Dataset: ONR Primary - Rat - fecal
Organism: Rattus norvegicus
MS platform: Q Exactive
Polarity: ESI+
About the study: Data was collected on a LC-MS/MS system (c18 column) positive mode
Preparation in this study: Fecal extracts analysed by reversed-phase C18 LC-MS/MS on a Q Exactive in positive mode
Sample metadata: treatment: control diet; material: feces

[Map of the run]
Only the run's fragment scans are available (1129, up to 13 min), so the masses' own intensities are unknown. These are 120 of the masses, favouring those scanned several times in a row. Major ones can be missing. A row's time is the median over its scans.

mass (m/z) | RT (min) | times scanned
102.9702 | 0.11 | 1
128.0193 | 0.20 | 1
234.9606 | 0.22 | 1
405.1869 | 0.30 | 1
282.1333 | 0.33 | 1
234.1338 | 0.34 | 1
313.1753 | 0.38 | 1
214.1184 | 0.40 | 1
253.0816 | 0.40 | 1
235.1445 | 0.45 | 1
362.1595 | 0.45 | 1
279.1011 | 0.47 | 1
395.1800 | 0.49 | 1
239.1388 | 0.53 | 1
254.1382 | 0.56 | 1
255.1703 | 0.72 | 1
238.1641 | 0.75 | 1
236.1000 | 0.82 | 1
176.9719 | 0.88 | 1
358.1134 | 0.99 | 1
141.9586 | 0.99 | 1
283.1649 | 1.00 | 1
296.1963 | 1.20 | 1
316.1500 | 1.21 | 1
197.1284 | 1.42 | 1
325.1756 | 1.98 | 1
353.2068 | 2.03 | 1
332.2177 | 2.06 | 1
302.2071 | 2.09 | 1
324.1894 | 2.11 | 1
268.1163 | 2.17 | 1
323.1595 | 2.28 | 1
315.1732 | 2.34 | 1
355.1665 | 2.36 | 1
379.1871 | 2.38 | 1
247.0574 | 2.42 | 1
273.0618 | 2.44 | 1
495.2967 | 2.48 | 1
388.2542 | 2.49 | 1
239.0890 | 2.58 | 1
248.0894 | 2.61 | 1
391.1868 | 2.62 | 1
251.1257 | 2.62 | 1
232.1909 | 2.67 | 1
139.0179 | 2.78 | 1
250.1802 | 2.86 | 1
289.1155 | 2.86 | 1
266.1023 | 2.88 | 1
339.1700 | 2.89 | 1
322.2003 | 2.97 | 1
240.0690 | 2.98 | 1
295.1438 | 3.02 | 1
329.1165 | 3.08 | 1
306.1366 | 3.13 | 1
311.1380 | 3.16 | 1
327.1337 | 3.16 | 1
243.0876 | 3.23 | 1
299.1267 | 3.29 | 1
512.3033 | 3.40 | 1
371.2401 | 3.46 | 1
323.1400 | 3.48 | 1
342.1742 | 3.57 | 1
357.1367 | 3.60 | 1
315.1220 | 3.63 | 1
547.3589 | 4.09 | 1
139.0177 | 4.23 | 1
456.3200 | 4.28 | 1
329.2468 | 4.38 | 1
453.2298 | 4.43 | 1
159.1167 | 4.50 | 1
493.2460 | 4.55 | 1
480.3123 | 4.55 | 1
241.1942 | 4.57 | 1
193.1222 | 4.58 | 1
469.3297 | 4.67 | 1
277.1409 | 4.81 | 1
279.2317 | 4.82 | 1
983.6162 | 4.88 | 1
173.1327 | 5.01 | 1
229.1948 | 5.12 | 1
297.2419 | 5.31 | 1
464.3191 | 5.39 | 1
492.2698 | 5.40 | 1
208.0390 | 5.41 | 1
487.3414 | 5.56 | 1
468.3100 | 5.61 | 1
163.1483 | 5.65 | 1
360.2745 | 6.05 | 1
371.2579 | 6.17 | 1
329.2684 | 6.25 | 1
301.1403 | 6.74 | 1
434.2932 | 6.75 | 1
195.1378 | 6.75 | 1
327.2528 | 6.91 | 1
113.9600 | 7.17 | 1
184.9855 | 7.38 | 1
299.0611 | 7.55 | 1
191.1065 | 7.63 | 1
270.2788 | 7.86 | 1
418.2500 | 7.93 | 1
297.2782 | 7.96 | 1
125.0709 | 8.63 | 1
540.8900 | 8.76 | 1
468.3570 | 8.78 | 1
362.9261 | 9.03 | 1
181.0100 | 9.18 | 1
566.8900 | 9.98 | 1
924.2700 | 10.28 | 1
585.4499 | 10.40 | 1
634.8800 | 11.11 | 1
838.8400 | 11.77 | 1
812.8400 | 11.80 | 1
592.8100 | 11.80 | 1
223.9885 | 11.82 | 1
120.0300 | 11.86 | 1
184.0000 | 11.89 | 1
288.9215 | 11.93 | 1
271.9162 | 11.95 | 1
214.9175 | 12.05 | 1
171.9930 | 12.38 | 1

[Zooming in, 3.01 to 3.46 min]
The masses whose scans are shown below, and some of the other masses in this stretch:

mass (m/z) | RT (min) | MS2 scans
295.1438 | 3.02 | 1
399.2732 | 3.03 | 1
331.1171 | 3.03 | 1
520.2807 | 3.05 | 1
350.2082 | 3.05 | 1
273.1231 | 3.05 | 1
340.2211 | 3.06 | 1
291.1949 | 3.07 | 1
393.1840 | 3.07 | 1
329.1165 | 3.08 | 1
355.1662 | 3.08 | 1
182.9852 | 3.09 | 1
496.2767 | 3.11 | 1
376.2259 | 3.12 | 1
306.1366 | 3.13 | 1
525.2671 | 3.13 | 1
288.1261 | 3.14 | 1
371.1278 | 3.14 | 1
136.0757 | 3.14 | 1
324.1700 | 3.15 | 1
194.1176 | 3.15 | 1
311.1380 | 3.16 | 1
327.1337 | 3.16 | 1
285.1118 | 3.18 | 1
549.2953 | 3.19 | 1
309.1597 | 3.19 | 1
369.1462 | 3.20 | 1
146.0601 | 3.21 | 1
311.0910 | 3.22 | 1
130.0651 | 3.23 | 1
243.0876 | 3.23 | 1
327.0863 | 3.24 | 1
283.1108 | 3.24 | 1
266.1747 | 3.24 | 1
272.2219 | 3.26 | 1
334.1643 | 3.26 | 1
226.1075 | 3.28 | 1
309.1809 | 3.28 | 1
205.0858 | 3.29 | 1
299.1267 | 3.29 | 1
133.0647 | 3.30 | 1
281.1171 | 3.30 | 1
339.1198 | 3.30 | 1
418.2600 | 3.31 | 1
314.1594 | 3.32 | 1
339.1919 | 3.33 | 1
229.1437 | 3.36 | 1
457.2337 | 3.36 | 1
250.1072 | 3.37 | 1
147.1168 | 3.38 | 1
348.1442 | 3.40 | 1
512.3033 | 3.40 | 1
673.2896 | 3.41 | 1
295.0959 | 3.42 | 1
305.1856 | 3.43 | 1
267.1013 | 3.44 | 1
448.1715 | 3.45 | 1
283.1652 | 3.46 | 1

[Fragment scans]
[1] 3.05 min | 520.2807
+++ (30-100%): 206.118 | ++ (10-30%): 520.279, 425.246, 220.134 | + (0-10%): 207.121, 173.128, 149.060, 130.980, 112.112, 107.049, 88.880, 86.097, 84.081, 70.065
Likely formula C22H41N5O7S ([M+H]+, ion C22H42N5O7S+). Class: Polypeptides. A better scan would help confirm this.
Assigned peaks: m/z 520.279 C22H42N5O7S+ precursor; m/z 220.134 C13H18NO2+; m/z 206.118 C12H16NO2+; m/z 173.128 C8H17N2O2+; m/z 149.060 C9H9O2+; m/z 130.980 C4H3O3S+; m/z 112.112 C7H14N+; m/z 107.049 C7H7O+; m/z 86.097 C5H12N+; m/z 84.081 C5H10N+; m/z 70.065 C4H8N+

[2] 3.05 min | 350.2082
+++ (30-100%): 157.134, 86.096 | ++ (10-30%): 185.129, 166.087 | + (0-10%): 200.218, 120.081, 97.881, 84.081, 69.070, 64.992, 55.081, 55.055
Likely Ile-Ala-Phe, CCC(C)C(N)C(=O)NC(C)C(=O)NC(Cc1ccccc1)C(=O)O or a close isomer (C18H27N3O4, [M+H]+). Class: Polypeptides.
Assigned peaks: m/z 185.129 C9H17N2O2+ (C9H11NO2 lost); m/z 166.087 C9H12NO2+ (C9H16N2O2 lost); m/z 157.134 C8H17N2O+ (C10H11NO3 lost); m/z 120.081 C8H10N+; m/z 86.096 C5H12N+; m/z 84.081 C5H10N+; m/z 69.070 C5H9+; m/z 55.055 C4H7+

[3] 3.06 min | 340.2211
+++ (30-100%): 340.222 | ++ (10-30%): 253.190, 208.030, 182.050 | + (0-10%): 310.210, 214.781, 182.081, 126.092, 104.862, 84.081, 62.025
Neutral losses: CH2O to 310.210. Fragments with one fitting formula: 126.092 C7H12NO+, 84.081 C5H10N+. Possible markers: 84.081 (lysine or pipecolate immonium).

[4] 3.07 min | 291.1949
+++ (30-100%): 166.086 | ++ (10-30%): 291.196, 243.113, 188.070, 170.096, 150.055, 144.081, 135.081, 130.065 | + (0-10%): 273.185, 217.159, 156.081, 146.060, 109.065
Ion formula C18H27O3+; adduct and structure open. A better scan would help confirm this. Much of the strong signal is not assigned to this ion.

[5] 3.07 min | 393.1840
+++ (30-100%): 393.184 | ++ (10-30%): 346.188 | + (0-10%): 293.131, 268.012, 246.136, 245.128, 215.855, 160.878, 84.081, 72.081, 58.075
Fragments with one fitting formula: 84.081 C5H10N+, 72.081 C4H10N+. Possible markers: 84.081 (lysine or pipecolate immonium). Formula candidates: C20H29N2O4S+ 0.27.

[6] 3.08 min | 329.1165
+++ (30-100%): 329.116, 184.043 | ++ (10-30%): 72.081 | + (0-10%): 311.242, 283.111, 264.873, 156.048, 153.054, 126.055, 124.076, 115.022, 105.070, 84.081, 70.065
Tentative composition C14H21N2O5S+.
Assigned peaks: m/z 329.116 C14H21N2O5S+ precursor; m/z 283.111 C13H19N2O3S+ (CH2O2 lost); m/z 184.043 C8H10NO2S+ (C6H11NO3 lost); m/z 126.055 C6H8NO2+; m/z 124.076 C7H10NO+; m/z 105.070 C8H9+; m/z 84.081 C5H10N+; m/z 72.081 C4H10N+; m/z 70.065 C4H8N+

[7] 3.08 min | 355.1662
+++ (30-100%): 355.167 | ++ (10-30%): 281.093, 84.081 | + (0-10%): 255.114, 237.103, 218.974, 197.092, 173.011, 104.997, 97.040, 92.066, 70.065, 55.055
Tentative composition C20H23N2O4+. A better scan would help confirm this.
Ranked candidates for C20H22N2O4 [M+H]+: CN(CCCCC(=O)O)c1ccc(C=Cc2ccc([N+](=O)[O-])cc2)cc1 18%; CCCc1ccc(-c2cc3cn(C4CCC(CO)O4)c(=O)nc3o2)cc1 4%; not listed 78%
Assigned peaks: m/z 355.167 C20H23N2O4+ precursor; m/z 281.093 C16H13N2O3+ (C4H10O lost); m/z 255.114 C15H15N2O2+ (C5H8O2 lost); m/z 237.103 C15H13N2O+ (C5H10O3 lost); m/z 197.092 C9H13N2O3+ (C11H10O lost); m/z 97.040 C4H5N2O+; m/z 84.081 C5H10N+; m/z 70.065 C4H8N+; m/z 55.055 C4H7+

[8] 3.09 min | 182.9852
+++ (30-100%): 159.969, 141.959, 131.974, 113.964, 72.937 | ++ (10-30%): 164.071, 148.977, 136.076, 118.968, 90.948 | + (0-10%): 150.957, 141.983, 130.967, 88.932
Likely inorganic or metal-containing ion.

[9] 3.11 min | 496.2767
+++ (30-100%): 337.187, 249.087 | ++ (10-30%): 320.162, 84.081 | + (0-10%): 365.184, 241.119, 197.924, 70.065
Fragments with one fitting formula: 84.081 C5H10N+, 70.065 C4H8N+.

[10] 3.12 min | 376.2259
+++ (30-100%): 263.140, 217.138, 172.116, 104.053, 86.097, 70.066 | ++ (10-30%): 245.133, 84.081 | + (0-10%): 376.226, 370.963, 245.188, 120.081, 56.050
Likely formula C20H29N3O4 ([M+H]+, ion C20H30N3O4+).
Assigned peaks: m/z 376.226 C20H30N3O4+ precursor; m/z 263.140 C14H19N2O3+ (C6H11NO lost); m/z 245.133 C19H17+; m/z 120.081 C8H10N+; m/z 86.097 C5H12N+; m/z 84.081 C5H10N+; m/z 70.066 C4H8N+; m/z 56.050 C3H6N+

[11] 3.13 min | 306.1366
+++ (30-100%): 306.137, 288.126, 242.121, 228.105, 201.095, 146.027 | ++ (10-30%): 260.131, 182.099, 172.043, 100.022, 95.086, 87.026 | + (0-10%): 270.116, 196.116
Likely formula C13H23NO5S ([M+H]+, ion C13H24NO5S+). Class: Carboxylic acids and derivatives.
Assigned peaks: m/z 306.137 C13H24NO5S+ precursor; m/z 288.126 C13H22NO4S+ (H2O lost); m/z 270.116 C13H20NO3S+ (2 H2O lost); m/z 260.131 C12H22NO3S+ (CH2O2 lost); m/z 242.121 C12H20NO2S+ (CH2O2 + H2O lost); m/z 228.105 C11H18NO2S+ (C2H6O3 lost); m/z 201.095 C10H17O2S+ (C3H7NO3 lost); m/z 196.116 C11H18NS+ (C2H6O5 lost); m/z 182.099 C10H16NS+ (C3H8O5 lost); m/z 172.043 C7H10NO2S+ (C6H14O3 lost); m/z 146.027 C5H8NO2S+ (C8H16O3 lost); m/z 100.022 C4H6NS+; m/z 95.086 C7H11+; m/z 87.026 C4H7S+

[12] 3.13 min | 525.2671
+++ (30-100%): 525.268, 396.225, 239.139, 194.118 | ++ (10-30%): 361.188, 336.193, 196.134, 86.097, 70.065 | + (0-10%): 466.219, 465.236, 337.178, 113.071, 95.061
Neutral losses: C5H7NO3 to 396.225. Fragments with one fitting formula: 113.071 C5H9N2O+, 95.061 C5H7N2+, 86.097 C5H12N+, 70.065 C4H8N+. Possible markers: 86.097 (leucine or isoleucine immonium), 70.065 (proline immonium).

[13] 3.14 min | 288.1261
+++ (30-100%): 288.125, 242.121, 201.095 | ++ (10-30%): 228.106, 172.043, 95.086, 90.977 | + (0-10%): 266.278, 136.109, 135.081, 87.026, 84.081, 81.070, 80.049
Appears at about the same time as scan 11, and the two masses fit one molecule, C13H23NO5S, as [M+H]+ there and [M+H-H2O]+ here. The ion is then C13H22NO4S+.
Assigned peaks: m/z 288.125 C13H22NO4S+ precursor; m/z 242.121 C12H20NO2S+ (CH2O2 lost); m/z 228.106 C11H18NO2S+ (C2H4O2 lost); m/z 201.095 C10H17O2S+ (C3H5NO2 lost); m/z 172.043 C7H10NO2S+ (C6H12O2 lost); m/z 135.081 C9H11O+ (C4H11NO3S lost); m/z 95.086 C7H11+ (C6H11NO4S lost); m/z 87.026 C4H7S+; m/z 84.081 C5H10N+; m/z 81.070 C6H9+; m/z 80.049 C5H6N+

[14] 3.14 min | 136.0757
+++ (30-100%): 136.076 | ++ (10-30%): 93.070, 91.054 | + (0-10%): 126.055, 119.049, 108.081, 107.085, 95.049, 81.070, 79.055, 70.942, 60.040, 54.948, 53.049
Ion formula C8H10NO+; adduct and structure open.
Assigned peaks: m/z 136.076 C8H10NO+ precursor; m/z 119.049 C8H7O+ (NH3 lost); m/z 108.081 C7H10N+ (CO lost); m/z 95.049 C6H7O+ (C2H3N lost); m/z 93.070 C7H9+ (HNCO lost); m/z 91.054 C7H7+ (CH3NO lost); m/z 81.070 C6H9+ (C2HNO lost); m/z 79.055 C6H7+ (C2H3NO lost)

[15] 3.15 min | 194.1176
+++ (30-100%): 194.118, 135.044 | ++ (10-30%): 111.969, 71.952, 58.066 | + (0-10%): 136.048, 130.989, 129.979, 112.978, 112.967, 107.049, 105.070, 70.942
Likely formula C11H16NO2 ([M]+, ion C11H16NO2+).
Ranked candidates for C11H16NO2 [M]+: (4-carboxyphenyl)methyl-trimethylazanium, C[N+](C)(C)Cc1ccc(C(=O)O)cc1 48%; (3-carboxyphenyl)methyl-trimethylazanium, C[N+](C)(C)Cc1cccc(C(=O)O)c1 3%; not listed 49%
Assigned peaks: m/z 194.118 C11H16NO2+ precursor; m/z 135.044 C8H7O2+ (C3H9N lost); m/z 107.049 C7H7O+ (C4H9NO lost); m/z 58.066 C3H8N+ (C8H8O2 lost)

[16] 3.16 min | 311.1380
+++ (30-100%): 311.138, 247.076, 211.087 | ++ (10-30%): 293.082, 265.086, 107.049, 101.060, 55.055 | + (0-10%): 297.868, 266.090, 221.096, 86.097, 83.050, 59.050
Formula candidates: C18H19N2O3+ 0.56. The first would be C18H18N2O3 as [M+H]+. Under C18H19N2O3+: fragment formulas: 265.086 C17H13O3+, 247.076 C17H11O2+, 221.096 C16H13O+, 211.087 C13H11N2O+, 107.049 C7H7O+, 101.060 C5H9O2+, 86.097 C5H12N+, 83.050 C5H7O+, 59.050 C3H7O+, 55.055 C4H7+.

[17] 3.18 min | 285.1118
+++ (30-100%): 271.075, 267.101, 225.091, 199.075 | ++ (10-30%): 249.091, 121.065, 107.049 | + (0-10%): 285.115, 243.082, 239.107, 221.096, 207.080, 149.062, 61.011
Likely formula C17H16O4 ([M+H]+, ion C17H17O4+).
Assigned peaks: m/z 285.115 C17H17O4+ precursor; m/z 267.101 C17H15O3+ (H2O lost); m/z 249.091 C17H13O2+ (2 H2O lost); m/z 239.107 C16H15O2+ (CH2O2 lost); m/z 225.091 C15H13O2+ (C2H4O2 lost); m/z 221.096 C16H13O+ (CH2O2 + H2O lost); m/z 207.080 C15H11O+ (C2H6O3 lost); m/z 199.075 C13H11O2+ (C4H6O2 lost); m/z 121.065 C8H9O+ (C9H8O3 lost); m/z 107.049 C7H7O+ (C10H10O3 lost)

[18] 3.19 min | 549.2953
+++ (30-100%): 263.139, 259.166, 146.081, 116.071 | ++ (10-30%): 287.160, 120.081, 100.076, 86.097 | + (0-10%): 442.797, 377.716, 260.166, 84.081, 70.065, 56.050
Likely formula C27H40N4O8 ([M+H]+, ion C27H41N4O8+).
Assigned peaks: m/z 287.160 C13H23N2O5+; m/z 263.139 C14H19N2O3+; m/z 259.166 C12H23N2O4+; m/z 146.081 C6H12NO3+; m/z 120.081 C8H10N+; m/z 116.071 C5H10NO2+; m/z 100.076 C5H10NO+; m/z 86.097 C5H12N+; m/z 84.081 C5H10N+; m/z 70.065 C4H8N+; m/z 56.050 C3H6N+

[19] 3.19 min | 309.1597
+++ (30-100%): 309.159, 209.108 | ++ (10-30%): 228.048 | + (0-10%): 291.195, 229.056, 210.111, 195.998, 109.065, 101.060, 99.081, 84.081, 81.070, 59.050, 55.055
Tentative composition C19H21N2O2+. This spectrum alone may not be enough to confirm it.
Assigned peaks: m/z 309.159 C19H21N2O2+ precursor; m/z 209.108 C14H13N2+ (C5H8O2 lost); m/z 109.065 C7H9O+; m/z 101.060 C5H9O2+; m/z 99.081 C6H11O+; m/z 84.081 C5H10N+; m/z 81.070 C6H9+; m/z 59.050 C3H7O+; m/z 55.055 C4H7+

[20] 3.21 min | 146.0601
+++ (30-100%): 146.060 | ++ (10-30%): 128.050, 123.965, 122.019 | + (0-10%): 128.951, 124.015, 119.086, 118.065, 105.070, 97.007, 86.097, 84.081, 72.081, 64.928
Ion formula C9H8NO+; adduct and structure open.

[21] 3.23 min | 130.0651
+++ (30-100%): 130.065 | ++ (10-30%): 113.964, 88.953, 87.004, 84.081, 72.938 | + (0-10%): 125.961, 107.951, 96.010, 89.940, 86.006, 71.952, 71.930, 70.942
Tentative composition C9H8N+. May be an in-source fragment.

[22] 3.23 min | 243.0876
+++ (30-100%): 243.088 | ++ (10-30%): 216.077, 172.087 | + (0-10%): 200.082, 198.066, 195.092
lumichrome, Cc1cc2nc3[nH]c(=O)[nH]c(=O)c3nc2cc1C; C12H10N4O2, [M+H]+. No standard was run. Class: Pteridines and derivatives.
Ranked candidates for C12H10N4O2 [M+H]+: lumichrome, Cc1cc2nc3[nH]c(=O)[nH]c(=O)c3nc2cc1C 94%; not listed 6%
Assigned peaks: m/z 243.088 C12H11N4O2+ precursor; m/z 216.077 C11H10N3O2+ (HCN lost); m/z 200.082 C11H10N3O+ (HNCO lost); m/z 198.066 C11H8N3O+ (CH3NO lost); m/z 172.087 C10H10N3+ (C2HNO2 lost)

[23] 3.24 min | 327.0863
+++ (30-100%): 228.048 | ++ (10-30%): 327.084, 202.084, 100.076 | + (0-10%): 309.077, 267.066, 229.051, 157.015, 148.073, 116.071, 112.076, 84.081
Tentative composition C18H15O6+. This ion alone may not settle the call. Much of the strong signal is not assigned to this ion.

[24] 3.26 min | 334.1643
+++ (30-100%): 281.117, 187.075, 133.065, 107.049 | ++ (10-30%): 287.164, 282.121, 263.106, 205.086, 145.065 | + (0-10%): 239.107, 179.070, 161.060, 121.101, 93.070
Likely formula C18H20O5 ([M+NH4]+, ion C18H24NO5+).
Assigned peaks: m/z 281.117 C18H17O3+ (2 H2O + NH3 lost); m/z 263.106 C18H15O2+; m/z 239.107 C16H15O2+; m/z 205.086 C12H13O3+ (C6H11NO2 lost); m/z 187.075 C12H11O2+ (C6H13NO3 lost); m/z 179.070 C10H11O3+ (C8H13NO2 lost); m/z 161.060 C10H9O2+ (C8H15NO3 lost); m/z 145.065 C10H9O+ (C8H15NO4 lost); m/z 133.065 C9H9O+; m/z 121.101 C9H13+; m/z 107.049 C7H7O+; m/z 93.070 C7H9+

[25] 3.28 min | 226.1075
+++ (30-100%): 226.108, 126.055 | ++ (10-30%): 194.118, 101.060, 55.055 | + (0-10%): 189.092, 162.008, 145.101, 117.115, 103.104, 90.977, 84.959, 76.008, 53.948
Tentative composition C11H16NO4+.
Ranked candidates for C11H15NO4 [M+H]+: 5-(3-hydroxy-2-methyl-4-oxo-1-pyridinyl)pentanoic acid, Cc1c(O)c(=O)ccn1CCCCC(=O)O 35%; not listed 65%
Assigned peaks: m/z 226.108 C11H16NO4+ precursor; m/z 126.055 C6H8NO2+ (C5H8O2 lost); m/z 101.060 C5H9O2+ (C6H7NO2 lost); m/z 55.055 C4H7+ (C7H9NO4 lost)

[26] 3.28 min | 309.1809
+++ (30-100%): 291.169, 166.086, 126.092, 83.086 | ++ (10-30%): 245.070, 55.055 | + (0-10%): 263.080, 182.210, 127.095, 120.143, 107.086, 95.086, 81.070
Ion formula C19H26NaO2+; adduct and structure open. This ion alone may not settle the call. Much of the strong signal is not assigned to this ion.

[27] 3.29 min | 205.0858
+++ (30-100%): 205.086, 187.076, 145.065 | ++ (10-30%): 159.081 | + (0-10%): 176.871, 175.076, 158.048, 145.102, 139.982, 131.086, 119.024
Ion formula C12H13O3+; adduct and structure open.
Assigned peaks: m/z 205.086 C12H13O3+ precursor; m/z 187.076 C12H11O2+ (H2O lost); m/z 175.076 C11H11O2+ (CH2O lost); m/z 159.081 C11H11O+ (CH2O2 lost); m/z 145.065 C10H9O+ (C2H4O2 lost); m/z 131.086 C10H11+ (C2H2O3 lost)

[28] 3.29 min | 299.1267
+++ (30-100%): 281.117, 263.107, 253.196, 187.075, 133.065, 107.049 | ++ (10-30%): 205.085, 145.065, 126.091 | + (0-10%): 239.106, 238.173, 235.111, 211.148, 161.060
Tentatively Enterolactone, O=C1OCC(Cc2cccc(O)c2)C1Cc1cccc(O)c1 or a related isomer (C18H18O4, [M+H]+).
Ranked candidates for C18H18O4 [M+H]+: Enterolactone, O=C1OCC(Cc2cccc(O)c2)C1Cc1cccc(O)c1 30%; 4,5-bis[(3-hydroxyphenyl)methyl]oxolan-3-one, O=C1COC(Cc2cccc(O)c2)C1Cc1cccc(O)c1 3%; not listed 67%
Assigned peaks: m/z 281.117 C18H17O3+ (H2O lost); m/z 263.107 C18H15O2+ (2 H2O lost); m/z 239.106 C16H15O2+ (C2H4O2 lost); m/z 235.111 C17H15O+ (CH2O2 + H2O lost); m/z 211.148 C16H19+ (C2O4 lost); m/z 205.085 C12H13O3+ (C6H6O lost); m/z 187.075 C12H11O2+ (C6H8O2 lost); m/z 161.060 C10H9O2+ (C8H10O2 lost); m/z 145.065 C10H9O+ (C8H10O3 lost); m/z 133.065 C9H9O+ (C9H10O3 lost); m/z 107.049 C7H7O+ (C11H12O3 lost)

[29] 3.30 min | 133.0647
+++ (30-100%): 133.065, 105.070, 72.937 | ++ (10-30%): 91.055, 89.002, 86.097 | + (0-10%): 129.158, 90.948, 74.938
Neutral losses: CO to 105.070, C2H2O to 91.055. Fragments with one fitting formula: 105.070 C8H9+, 91.055 C7H7+, 86.097 C5H12N+. Possible markers: 91.055 (benzyl or tropylium), 86.097 (leucine or isoleucine immonium).

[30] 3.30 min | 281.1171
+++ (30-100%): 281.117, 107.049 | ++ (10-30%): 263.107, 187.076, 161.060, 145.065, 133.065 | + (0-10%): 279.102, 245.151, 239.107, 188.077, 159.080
Appears at about the same time as scan 28, and the two masses fit one molecule, C18H18O4, as [M+H]+ there and [M+H-H2O]+ here. So this ion is probably C18H17O3+.
Assigned peaks: m/z 281.117 C18H17O3+ precursor; m/z 263.107 C18H15O2+ (H2O lost); m/z 239.107 C16H15O2+ (C2H2O lost); m/z 187.076 C12H11O2+ (C6H6O lost); m/z 161.060 C10H9O2+ (C8H8O lost); m/z 145.065 C10H9O+ (C8H8O2 lost); m/z 133.065 C9H9O+ (C9H8O2 lost); m/z 107.049 C7H7O+ (C11H10O2 lost)

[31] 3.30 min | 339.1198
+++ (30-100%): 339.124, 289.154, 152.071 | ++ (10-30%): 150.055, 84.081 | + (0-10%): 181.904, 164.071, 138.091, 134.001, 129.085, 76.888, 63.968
Appears at about the same time as scan 24, and the two masses fit one molecule, C18H20O5, as [M+NH4]+ there and [M+Na]+ here. Going by this scan only: Fragments with one fitting formula: 152.071 C8H10NO2+, 84.081 C5H10N+. Possible markers: 84.081 (lysine or pipecolate immonium).

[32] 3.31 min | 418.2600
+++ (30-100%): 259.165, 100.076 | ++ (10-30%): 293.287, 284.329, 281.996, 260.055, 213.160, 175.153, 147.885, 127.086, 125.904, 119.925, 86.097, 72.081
Fragments with one fitting formula: 86.097 C5H12N+, 72.081 C4H10N+. Possible markers: 86.097 (leucine or isoleucine immonium).

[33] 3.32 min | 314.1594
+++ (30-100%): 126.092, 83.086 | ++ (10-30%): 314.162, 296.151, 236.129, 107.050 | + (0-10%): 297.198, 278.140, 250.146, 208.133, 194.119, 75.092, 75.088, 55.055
Ion formula C15H24NO6+; adduct and structure open. Class: Carboxylic acids and derivatives.
Assigned peaks: m/z 314.162 C15H24NO6+ precursor; m/z 296.151 C15H22NO5+ (H2O lost); m/z 278.140 C15H20NO4+ (2 H2O lost); m/z 236.129 C13H18NO3+ (C2H6O3 lost); m/z 126.092 C7H12NO+ (C8H12O5 lost); m/z 107.050 C7H7O+; m/z 83.086 C6H11+; m/z 55.055 C4H7+

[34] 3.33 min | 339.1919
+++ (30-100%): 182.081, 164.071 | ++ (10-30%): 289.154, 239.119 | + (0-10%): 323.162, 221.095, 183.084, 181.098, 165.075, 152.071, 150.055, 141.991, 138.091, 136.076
Tentative composition C20H28NaO3+. This ion alone may not settle the call. Much of the strong signal is not assigned to this ion.

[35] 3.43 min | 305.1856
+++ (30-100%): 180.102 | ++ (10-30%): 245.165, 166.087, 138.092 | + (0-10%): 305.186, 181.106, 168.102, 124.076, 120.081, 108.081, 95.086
Ion formula C17H25N2O3+; adduct and structure open.
Assigned peaks: m/z 305.186 C17H25N2O3+ precursor; m/z 245.165 C15H21N2O+ (C2H4O2 lost); m/z 180.102 C10H14NO2+ (C7H11NO lost); m/z 168.102 C9H14NO2+ (C8H11NO lost); m/z 166.087 C9H12NO2+ (C8H13NO lost); m/z 138.092 C8H12NO+ (C9H13NO2 lost); m/z 124.076 C7H10NO+ (C10H15NO2 lost); m/z 108.081 C7H10N+ (C10H15NO3 lost); m/z 95.086 C7H11+

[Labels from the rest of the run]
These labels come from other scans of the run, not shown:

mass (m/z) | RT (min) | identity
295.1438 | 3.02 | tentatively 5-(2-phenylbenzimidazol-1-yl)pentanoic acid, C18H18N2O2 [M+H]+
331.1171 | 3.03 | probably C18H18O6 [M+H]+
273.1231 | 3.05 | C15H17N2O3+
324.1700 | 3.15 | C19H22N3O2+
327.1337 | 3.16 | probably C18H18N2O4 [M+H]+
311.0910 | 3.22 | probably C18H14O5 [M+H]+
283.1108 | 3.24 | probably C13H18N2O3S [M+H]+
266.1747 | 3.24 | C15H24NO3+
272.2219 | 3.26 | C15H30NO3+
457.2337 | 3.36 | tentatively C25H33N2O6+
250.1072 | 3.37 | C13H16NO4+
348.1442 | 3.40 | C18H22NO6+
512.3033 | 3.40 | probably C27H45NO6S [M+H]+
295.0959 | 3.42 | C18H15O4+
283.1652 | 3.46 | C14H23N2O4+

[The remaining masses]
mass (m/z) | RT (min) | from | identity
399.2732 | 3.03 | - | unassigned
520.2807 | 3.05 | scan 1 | probably C22H41N5O7S [M+H]+
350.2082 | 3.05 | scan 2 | likely Ile-Ala-Phe or an isomer, C18H27N3O4 [M+H]+
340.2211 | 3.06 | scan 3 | unassigned
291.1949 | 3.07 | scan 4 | probably C18H27O3+ (the spectrum may be mixed)
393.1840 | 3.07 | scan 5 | unassigned
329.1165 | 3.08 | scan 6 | tentatively C14H21N2O5S+
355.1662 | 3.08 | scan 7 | tentatively C20H23N2O4+
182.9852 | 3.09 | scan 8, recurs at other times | probably an inorganic or metal-containing ion (perhaps background, or a peak's tail)
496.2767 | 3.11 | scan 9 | unassigned
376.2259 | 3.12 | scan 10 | probably C20H29N3O4 [M+H]+
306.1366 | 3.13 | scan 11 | probably C13H23NO5S [M+H]+
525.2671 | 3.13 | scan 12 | unassigned
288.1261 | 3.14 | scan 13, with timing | probably [M+H-H2O]+ of the molecule that gives 306.1366 (C13H23NO5S)
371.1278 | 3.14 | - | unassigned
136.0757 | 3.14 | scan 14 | C8H10NO+
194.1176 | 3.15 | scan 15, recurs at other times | probably C11H16NO2 [M]+ (perhaps background, or a peak's tail)
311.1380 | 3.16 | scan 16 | unassigned
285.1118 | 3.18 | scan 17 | probably C17H16O4 [M+H]+
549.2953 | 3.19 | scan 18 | probably C27H40N4O8 [M+H]+
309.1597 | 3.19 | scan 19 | tentatively C19H21N2O2+
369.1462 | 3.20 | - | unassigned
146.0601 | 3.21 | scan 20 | probably C9H8NO+
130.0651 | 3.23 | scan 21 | tentatively C9H8N+
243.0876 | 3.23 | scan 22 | lumichrome, C12H10N4O2 [M+H]+
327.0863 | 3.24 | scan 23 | tentatively C18H15O6+ (the spectrum may be mixed)
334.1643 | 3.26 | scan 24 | probably C18H20O5 [M+NH4]+
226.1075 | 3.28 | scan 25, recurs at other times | tentatively C11H16NO4+ (perhaps background, or a peak's tail)
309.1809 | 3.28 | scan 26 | probably C19H26NaO2+ (the spectrum may be mixed)
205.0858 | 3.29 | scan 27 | C12H13O3+
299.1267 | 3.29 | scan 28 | tentatively Enterolactone or an isomer, C18H18O4 [M+H]+
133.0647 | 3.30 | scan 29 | unassigned
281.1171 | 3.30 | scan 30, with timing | probably [M+H-H2O]+ of the molecule that gives 299.1267 (tentatively Enterolactone or an isomer)
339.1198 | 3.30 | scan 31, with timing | probably [M+Na]+ of the molecule that gives 334.1643 (C18H20O5)
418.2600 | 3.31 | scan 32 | unassigned
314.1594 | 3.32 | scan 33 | C15H24NO6+
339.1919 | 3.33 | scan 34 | tentatively C20H28NaO3+ (the spectrum may be mixed)
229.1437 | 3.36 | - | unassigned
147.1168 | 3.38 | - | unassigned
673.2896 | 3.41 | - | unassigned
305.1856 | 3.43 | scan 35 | C17H25N2O3+
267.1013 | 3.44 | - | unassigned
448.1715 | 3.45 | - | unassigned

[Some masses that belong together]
- At 3.13 min, 2 masses probably come from one molecule, C13H23NO5S: 306.1366 [M+H]+ and 288.1261 [M+H-H2O]+.
- At 3.26 min, 2 masses probably come from one molecule, C18H20O5: 334.1643 [M+NH4]+ and 339.1198 [M+Na]+.
- At 3.29 min, 2 masses probably come from one molecule, tentatively Enterolactone or an isomer (C18H18O4): 299.1267 [M+H]+ and 281.1171 [M+H-H2O]+.